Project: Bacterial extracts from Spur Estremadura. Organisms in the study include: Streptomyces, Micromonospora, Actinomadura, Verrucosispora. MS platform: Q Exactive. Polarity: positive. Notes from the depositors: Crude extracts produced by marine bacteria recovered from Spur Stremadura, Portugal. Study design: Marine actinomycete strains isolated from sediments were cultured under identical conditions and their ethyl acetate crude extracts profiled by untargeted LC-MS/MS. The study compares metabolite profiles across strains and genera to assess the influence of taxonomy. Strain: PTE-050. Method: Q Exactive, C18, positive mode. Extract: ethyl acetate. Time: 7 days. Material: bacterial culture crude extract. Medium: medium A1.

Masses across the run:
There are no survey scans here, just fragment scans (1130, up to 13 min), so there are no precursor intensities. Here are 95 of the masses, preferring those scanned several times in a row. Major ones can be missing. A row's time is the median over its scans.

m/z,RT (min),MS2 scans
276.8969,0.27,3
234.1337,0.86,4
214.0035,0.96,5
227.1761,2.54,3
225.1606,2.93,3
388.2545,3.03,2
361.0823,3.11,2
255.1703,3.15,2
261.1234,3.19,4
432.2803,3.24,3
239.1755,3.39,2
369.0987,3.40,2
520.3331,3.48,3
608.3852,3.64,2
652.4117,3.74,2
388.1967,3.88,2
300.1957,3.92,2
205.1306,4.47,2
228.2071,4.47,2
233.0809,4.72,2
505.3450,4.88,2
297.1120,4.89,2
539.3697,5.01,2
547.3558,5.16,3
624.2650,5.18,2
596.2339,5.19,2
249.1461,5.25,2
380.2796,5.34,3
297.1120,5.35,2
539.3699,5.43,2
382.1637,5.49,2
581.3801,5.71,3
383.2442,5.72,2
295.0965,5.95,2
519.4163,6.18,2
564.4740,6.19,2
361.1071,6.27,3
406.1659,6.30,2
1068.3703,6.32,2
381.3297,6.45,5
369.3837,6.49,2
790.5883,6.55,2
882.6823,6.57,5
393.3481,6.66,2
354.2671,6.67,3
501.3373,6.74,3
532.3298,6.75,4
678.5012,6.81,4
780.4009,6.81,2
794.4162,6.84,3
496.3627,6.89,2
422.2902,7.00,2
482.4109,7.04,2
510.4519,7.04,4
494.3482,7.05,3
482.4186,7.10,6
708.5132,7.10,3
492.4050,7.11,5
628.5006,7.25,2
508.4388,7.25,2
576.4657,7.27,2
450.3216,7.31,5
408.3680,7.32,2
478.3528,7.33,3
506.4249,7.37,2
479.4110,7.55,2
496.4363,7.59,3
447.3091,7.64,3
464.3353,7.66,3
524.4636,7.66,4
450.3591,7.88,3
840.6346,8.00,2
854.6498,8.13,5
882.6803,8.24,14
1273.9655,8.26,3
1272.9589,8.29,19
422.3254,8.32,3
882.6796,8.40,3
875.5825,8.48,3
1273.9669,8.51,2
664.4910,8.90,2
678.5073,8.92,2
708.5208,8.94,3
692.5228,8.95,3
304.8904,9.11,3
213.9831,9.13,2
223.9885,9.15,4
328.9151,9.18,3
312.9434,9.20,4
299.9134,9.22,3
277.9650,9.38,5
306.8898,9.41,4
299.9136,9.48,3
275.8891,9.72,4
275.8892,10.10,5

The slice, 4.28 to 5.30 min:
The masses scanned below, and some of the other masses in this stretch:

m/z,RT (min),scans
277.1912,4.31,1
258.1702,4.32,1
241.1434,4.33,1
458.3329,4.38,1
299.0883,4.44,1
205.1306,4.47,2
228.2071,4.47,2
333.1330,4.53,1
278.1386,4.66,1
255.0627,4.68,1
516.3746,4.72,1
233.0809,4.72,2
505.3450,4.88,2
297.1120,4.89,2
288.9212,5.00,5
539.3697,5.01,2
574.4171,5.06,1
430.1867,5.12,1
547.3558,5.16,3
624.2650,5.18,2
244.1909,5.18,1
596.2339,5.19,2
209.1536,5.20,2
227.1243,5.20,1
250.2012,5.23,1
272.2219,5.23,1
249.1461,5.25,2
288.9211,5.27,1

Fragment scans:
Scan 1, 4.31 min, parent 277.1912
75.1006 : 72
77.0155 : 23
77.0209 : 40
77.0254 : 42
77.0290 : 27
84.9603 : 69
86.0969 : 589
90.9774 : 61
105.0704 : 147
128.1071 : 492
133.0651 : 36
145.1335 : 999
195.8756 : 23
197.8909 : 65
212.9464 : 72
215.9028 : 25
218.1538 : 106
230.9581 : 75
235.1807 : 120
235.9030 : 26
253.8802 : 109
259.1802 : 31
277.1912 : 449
C16H25N2O2+; most likely C16H24N2O2 as [M+H]+. No structure assigned.
Possible structures for C16H24N2O2 [M+H]+ (probability):
CC(=O)NCCCCCNC(=O)CCc1ccccc1 (in silico) 0.21
something else 0.79
Fragment ions:
277.1912 C16H25N2O2+ (precursor)
235.1807 C14H23N2O+
218.1538 C14H20NO+
145.1335 C7H17N2O+
128.1071 C7H14NO+
105.0704 C8H9+
86.0969 C5H12N+

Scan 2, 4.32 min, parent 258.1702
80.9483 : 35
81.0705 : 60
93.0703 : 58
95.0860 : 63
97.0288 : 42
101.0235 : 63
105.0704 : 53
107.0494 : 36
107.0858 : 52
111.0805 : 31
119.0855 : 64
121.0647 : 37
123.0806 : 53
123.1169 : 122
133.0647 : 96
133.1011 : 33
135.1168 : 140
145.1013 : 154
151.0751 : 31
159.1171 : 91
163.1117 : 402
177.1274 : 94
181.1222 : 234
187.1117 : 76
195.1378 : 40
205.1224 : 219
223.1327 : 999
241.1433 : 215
C13H24NO4+; most likely C13H20O4 as [M+NH4]+. No structure assigned.
Fragment ions:
241.1433 C13H21O4+
223.1327 C13H19O3+
205.1224 C13H17O2+
195.1378 C12H19O2+
187.1117 C13H15O+
181.1222 C11H17O2+
177.1274 C12H17O+
163.1117 C11H15O+
159.1171 C12H15+
145.1013 C11H13+
135.1168 C10H15+
133.0647 C9H9O+
123.1169 C9H15+
123.0806 C8H11O+
119.0855 C9H11+
107.0858 C8H11+
105.0704 C8H9+
101.0235 C4H5O3+
97.0288 C5H5O2+
95.0860 C7H11+
93.0703 C7H9+
81.0705 C6H9+

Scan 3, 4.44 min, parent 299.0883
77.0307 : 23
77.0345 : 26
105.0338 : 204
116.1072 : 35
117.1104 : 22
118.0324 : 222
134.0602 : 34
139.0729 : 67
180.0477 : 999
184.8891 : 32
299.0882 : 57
Tentatively CCOC(=O)c1c(NC(=S)NC)sc2c1CCCC2 or a related isomer (C13H18N2O2S2, [M+H]+).
Possible structures for C13H18N2O2S2 [M+H]+ (probability):
CCOC(=O)c1c(NC(=S)NC)sc2c1CCCC2 0.34
something else 0.66
Fragment ions:
299.0882 C13H19N2O2S2+ (precursor)
180.0477 C9H10NOS+
118.0324 C4H8NOS+
105.0338 C7H5O+

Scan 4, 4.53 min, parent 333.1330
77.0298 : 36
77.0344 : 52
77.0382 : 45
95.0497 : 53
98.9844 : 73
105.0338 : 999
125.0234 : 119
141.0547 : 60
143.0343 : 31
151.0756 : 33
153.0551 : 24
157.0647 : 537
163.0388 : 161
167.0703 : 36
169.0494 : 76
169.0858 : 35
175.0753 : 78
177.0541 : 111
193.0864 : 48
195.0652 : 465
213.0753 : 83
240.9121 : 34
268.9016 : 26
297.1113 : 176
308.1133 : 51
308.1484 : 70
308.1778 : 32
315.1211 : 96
C18H21O6+; most likely C18H20O6 as [M+H]+. No structure assigned.
Fragment ions:
213.0753 C10H13O5+
195.0652 C10H11O4+
193.0864 C11H13O3+
177.0541 C10H9O3+
175.0753 C11H11O2+
169.0494 C8H9O4+
163.0388 C9H7O3+
157.0647 C11H9O+
141.0547 C7H9O3+
125.0234 C6H5O3+
105.0338 C7H5O+
95.0497 C6H7O+
77.0382 C6H5+

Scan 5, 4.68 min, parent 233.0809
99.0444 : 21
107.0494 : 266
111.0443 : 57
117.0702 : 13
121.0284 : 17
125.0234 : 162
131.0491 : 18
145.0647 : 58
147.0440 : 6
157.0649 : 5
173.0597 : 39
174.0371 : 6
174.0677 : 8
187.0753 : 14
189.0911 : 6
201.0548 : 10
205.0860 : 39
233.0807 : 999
The ion is C13H13O4+.
Fragment ions:
233.0807 C13H13O4+ (precursor)
205.0860 C12H13O3+
187.0753 C12H11O2+
173.0597 C11H9O2+
145.0647 C10H9O+
131.0491 C9H7O+
125.0234 C6H5O3+
121.0284 C7H5O2+
117.0702 C9H9+
111.0443 C6H7O2+
107.0494 C7H7O+
99.0444 C5H7O2+

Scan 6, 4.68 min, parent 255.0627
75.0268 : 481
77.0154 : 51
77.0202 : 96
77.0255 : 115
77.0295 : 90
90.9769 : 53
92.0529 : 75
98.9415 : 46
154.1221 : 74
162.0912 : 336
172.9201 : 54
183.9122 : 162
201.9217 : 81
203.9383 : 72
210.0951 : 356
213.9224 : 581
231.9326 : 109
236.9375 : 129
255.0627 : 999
The ion is C13H12NaO4+. This ion alone may not settle the call. Some main peaks are unassigned, so the spectrum may be mixed.

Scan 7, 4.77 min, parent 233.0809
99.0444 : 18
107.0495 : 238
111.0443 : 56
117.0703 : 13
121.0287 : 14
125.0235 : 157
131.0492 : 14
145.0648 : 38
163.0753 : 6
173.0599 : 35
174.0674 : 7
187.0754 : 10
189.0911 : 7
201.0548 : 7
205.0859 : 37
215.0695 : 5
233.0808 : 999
C13H13O4+; most likely C13H12O4 as [M+H]+. No structure assigned.
Possible structures for C13H12O4 [M+H]+ (probability):
Zoumbericin B, COc1cc(Cc2cccc(O)c2)oc(=O)c1 0.10
COC1=CC(=O)OC(=Cc2ccc(O)cc2)C1 (in silico) 0.04
something else 0.86
Fragment ions:
233.0808 C13H13O4+ (precursor)
205.0859 C12H13O3+
187.0754 C12H11O2+
173.0599 C11H9O2+
145.0648 C10H9O+
131.0492 C9H7O+
125.0235 C6H5O3+
121.0287 C7H5O2+
117.0703 C9H9+
111.0443 C6H7O2+
107.0495 C7H7O+
99.0444 C5H7O2+

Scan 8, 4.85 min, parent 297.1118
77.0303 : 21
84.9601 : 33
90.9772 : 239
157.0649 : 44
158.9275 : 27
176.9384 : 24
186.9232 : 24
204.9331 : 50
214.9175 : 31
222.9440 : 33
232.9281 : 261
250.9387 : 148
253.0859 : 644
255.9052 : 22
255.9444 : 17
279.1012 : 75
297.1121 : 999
Tentative composition C18H17O4+.
Fragment ions:
297.1121 C18H17O4+ (precursor)
279.1012 C18H15O3+
253.0859 C16H13O3+
157.0649 C11H9O+

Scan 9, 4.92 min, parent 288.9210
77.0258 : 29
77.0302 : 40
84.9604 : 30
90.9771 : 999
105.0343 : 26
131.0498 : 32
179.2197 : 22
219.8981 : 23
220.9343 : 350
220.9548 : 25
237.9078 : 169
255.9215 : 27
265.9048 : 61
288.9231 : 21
Reads as inorganic or metal-containing ion.

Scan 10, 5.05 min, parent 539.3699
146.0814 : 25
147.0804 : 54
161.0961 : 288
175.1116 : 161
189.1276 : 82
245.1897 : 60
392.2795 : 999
Candidate ion formulas, none certain: C29H51N2O7+, score 0.46.

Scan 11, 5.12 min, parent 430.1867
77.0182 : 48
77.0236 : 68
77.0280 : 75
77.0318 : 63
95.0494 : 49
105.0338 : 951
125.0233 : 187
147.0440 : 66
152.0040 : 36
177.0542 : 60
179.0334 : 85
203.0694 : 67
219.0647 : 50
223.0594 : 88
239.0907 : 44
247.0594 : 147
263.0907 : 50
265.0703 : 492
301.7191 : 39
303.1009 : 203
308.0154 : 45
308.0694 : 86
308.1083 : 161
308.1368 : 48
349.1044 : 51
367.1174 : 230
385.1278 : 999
Low-mass fragments fit 125.0233 C6H5O3+, 77.0236 C2H5O3+.

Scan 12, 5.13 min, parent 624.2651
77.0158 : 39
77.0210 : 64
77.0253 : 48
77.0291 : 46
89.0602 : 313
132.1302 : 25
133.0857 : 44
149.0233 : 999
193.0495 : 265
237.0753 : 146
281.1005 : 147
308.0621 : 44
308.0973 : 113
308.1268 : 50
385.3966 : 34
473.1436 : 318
C30H42NO13+; most likely C30H38O13 as [M+NH4]+. No structure assigned.
Fragment ions:
308.0973 C11H18NO9+
308.0621 C10H14NO10+
237.0753 C12H13O5+
193.0495 C10H9O4+
149.0233 C8H5O3+
133.0857 C6H13O3+
89.0602 C4H9O2+

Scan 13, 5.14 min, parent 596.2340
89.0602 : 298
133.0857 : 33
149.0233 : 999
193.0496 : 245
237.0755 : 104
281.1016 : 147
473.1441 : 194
C28H38NO13+; most likely C28H34O13 as [M+NH4]+. No structure assigned.
Possible structures for C28H34O13 [M+NH4]+ (probability):
O=C(OCCOCCO)c1ccccc1C(=O)OCCOCCOC(=O)c1ccccc1C(=O)OCCOCCO 0.14
something else 0.86
Fragment ions:
281.1016 C14H17O6+
237.0755 C12H13O5+
193.0496 C10H9O4+
149.0233 C8H5O3+
89.0602 C4H9O2+

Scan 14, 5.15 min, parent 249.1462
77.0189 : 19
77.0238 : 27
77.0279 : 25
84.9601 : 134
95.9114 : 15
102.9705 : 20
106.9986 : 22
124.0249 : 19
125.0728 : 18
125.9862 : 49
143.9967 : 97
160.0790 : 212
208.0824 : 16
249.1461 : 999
The ion is C13H22NaO3+. This ion alone may not settle the call.

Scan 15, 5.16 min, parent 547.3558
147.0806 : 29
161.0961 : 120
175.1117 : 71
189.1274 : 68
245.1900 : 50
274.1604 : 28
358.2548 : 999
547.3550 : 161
Candidate ion formulas, none certain: C31H51N2O4S+, score 0.09.

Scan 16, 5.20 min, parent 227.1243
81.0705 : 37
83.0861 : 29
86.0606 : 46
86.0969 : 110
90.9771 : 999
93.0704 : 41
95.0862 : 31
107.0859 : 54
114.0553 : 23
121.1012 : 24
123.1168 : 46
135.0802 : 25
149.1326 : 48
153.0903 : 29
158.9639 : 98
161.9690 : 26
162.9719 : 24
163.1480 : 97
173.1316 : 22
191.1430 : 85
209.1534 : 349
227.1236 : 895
No confident match or formula.

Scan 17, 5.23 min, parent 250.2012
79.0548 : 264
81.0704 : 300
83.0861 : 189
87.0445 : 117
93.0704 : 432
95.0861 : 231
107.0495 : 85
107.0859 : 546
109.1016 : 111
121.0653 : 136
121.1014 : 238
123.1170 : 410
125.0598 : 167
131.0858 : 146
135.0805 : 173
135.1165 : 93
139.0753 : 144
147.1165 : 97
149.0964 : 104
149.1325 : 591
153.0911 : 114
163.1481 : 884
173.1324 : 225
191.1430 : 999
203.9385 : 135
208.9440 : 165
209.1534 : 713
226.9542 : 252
Tentative composition C12H28NO4+. This scan alone may not settle the call.
Fragment ions:
149.1325 C11H17+
147.1165 C11H15+
135.1165 C10H15+
135.0805 C9H11O+
131.0858 C10H11+
125.0598 C7H9O2+
123.1170 C9H15+
121.1014 C9H13+
121.0653 C8H9O+
109.1016 C8H13+
107.0859 C8H11+
107.0495 C7H7O+
95.0861 C7H11+
93.0704 C7H9+
87.0445 C4H7O2+
83.0861 C6H11+
81.0704 C6H9+
79.0548 C6H7+

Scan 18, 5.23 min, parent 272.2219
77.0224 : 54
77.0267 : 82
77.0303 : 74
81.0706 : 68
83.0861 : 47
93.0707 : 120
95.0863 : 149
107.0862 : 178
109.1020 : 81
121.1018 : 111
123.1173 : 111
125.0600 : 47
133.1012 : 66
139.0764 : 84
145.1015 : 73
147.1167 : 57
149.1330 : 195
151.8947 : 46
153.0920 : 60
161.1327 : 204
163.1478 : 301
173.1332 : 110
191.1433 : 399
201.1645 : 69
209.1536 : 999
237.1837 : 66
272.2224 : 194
C15H30NO3+; most likely C15H26O3 as [M+NH4]+. No structure assigned.
Fragment ions:
272.2224 C15H30NO3+ (precursor)
209.1536 C13H21O2+
201.1645 C15H21+
191.1433 C13H19O+
173.1332 C13H17+
163.1478 C12H19+
161.1327 C12H17+
149.1330 C11H17+
147.1167 C11H15+
145.1015 C11H13+
139.0764 C8H11O2+
133.1012 C10H13+
125.0600 C7H9O2+
123.1173 C9H15+
121.1018 C9H13+
109.1020 C8H13+
107.0862 C8H11+
95.0863 C7H11+
93.0707 C7H9+
83.0861 C6H11+
81.0706 C6H9+

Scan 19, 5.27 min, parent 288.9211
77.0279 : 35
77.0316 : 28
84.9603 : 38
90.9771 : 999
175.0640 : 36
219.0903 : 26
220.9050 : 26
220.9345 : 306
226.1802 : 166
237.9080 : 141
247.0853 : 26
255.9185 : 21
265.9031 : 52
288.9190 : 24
Reads as inorganic or metal-containing ion.

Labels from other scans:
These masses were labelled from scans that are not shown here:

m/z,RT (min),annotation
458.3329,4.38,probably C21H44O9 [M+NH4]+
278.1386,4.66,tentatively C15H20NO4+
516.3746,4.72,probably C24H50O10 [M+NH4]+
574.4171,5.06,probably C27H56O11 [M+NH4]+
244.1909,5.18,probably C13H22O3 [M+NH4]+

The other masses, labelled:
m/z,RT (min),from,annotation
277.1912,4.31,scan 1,probably C16H24N2O2 [M+H]+
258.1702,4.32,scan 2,probably C13H20O4 [M+NH4]+
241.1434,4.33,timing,probably [M+H]+ of the molecule that gives 258.1702 (C13H20O4)
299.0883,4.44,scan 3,"tentatively CCOC(=O)c1c(NC(=S)NC)sc2c1CCCC2 or an isomer, C13H18N2O2S2 [M+H]+"
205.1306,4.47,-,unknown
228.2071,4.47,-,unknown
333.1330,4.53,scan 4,probably C18H20O6 [M+H]+
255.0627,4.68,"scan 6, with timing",probably [M+Na]+ of the molecule that gives 233.0809 (C13H12O4)
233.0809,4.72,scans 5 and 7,probably C13H12O4 [M+H]+
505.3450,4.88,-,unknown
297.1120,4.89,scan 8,tentatively C18H17O4+
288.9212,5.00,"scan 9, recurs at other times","probably an inorganic or metal-containing ion (perhaps background, or a peak's tail)"
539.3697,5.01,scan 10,unknown
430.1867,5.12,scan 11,unknown
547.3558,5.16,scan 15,unknown
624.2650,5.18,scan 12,probably C30H38O13 [M+NH4]+
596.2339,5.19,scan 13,probably C28H34O13 [M+NH4]+
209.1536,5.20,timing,probably [M+H-H2O]+ of the molecule that gives 244.1909 (C13H22O3)
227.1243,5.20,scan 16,unknown
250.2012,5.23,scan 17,tentatively C12H28NO4+
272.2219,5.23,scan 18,probably C15H26O3 [M+NH4]+
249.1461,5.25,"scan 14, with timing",probably [M+Na]+ of the molecule that gives 244.1909 (C13H22O3)
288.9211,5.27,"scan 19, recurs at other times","probably an inorganic or metal-containing ion (perhaps background, or a peak's tail)"

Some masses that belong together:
- At 4.32 min, 2 masses probably come from one molecule, C13H20O4: 258.1702 [M+NH4]+ and 241.1434 [M+H]+.
- At 4.72 min, 2 masses probably come from one molecule, C13H12O4: 233.0809 [M+H]+ and 255.0627 [M+Na]+.
- At 5.18 min, 3 masses probably come from one molecule, C13H22O3: 244.1909 [M+NH4]+, 249.1461 [M+Na]+ and 209.1536 [M+H-H2O]+.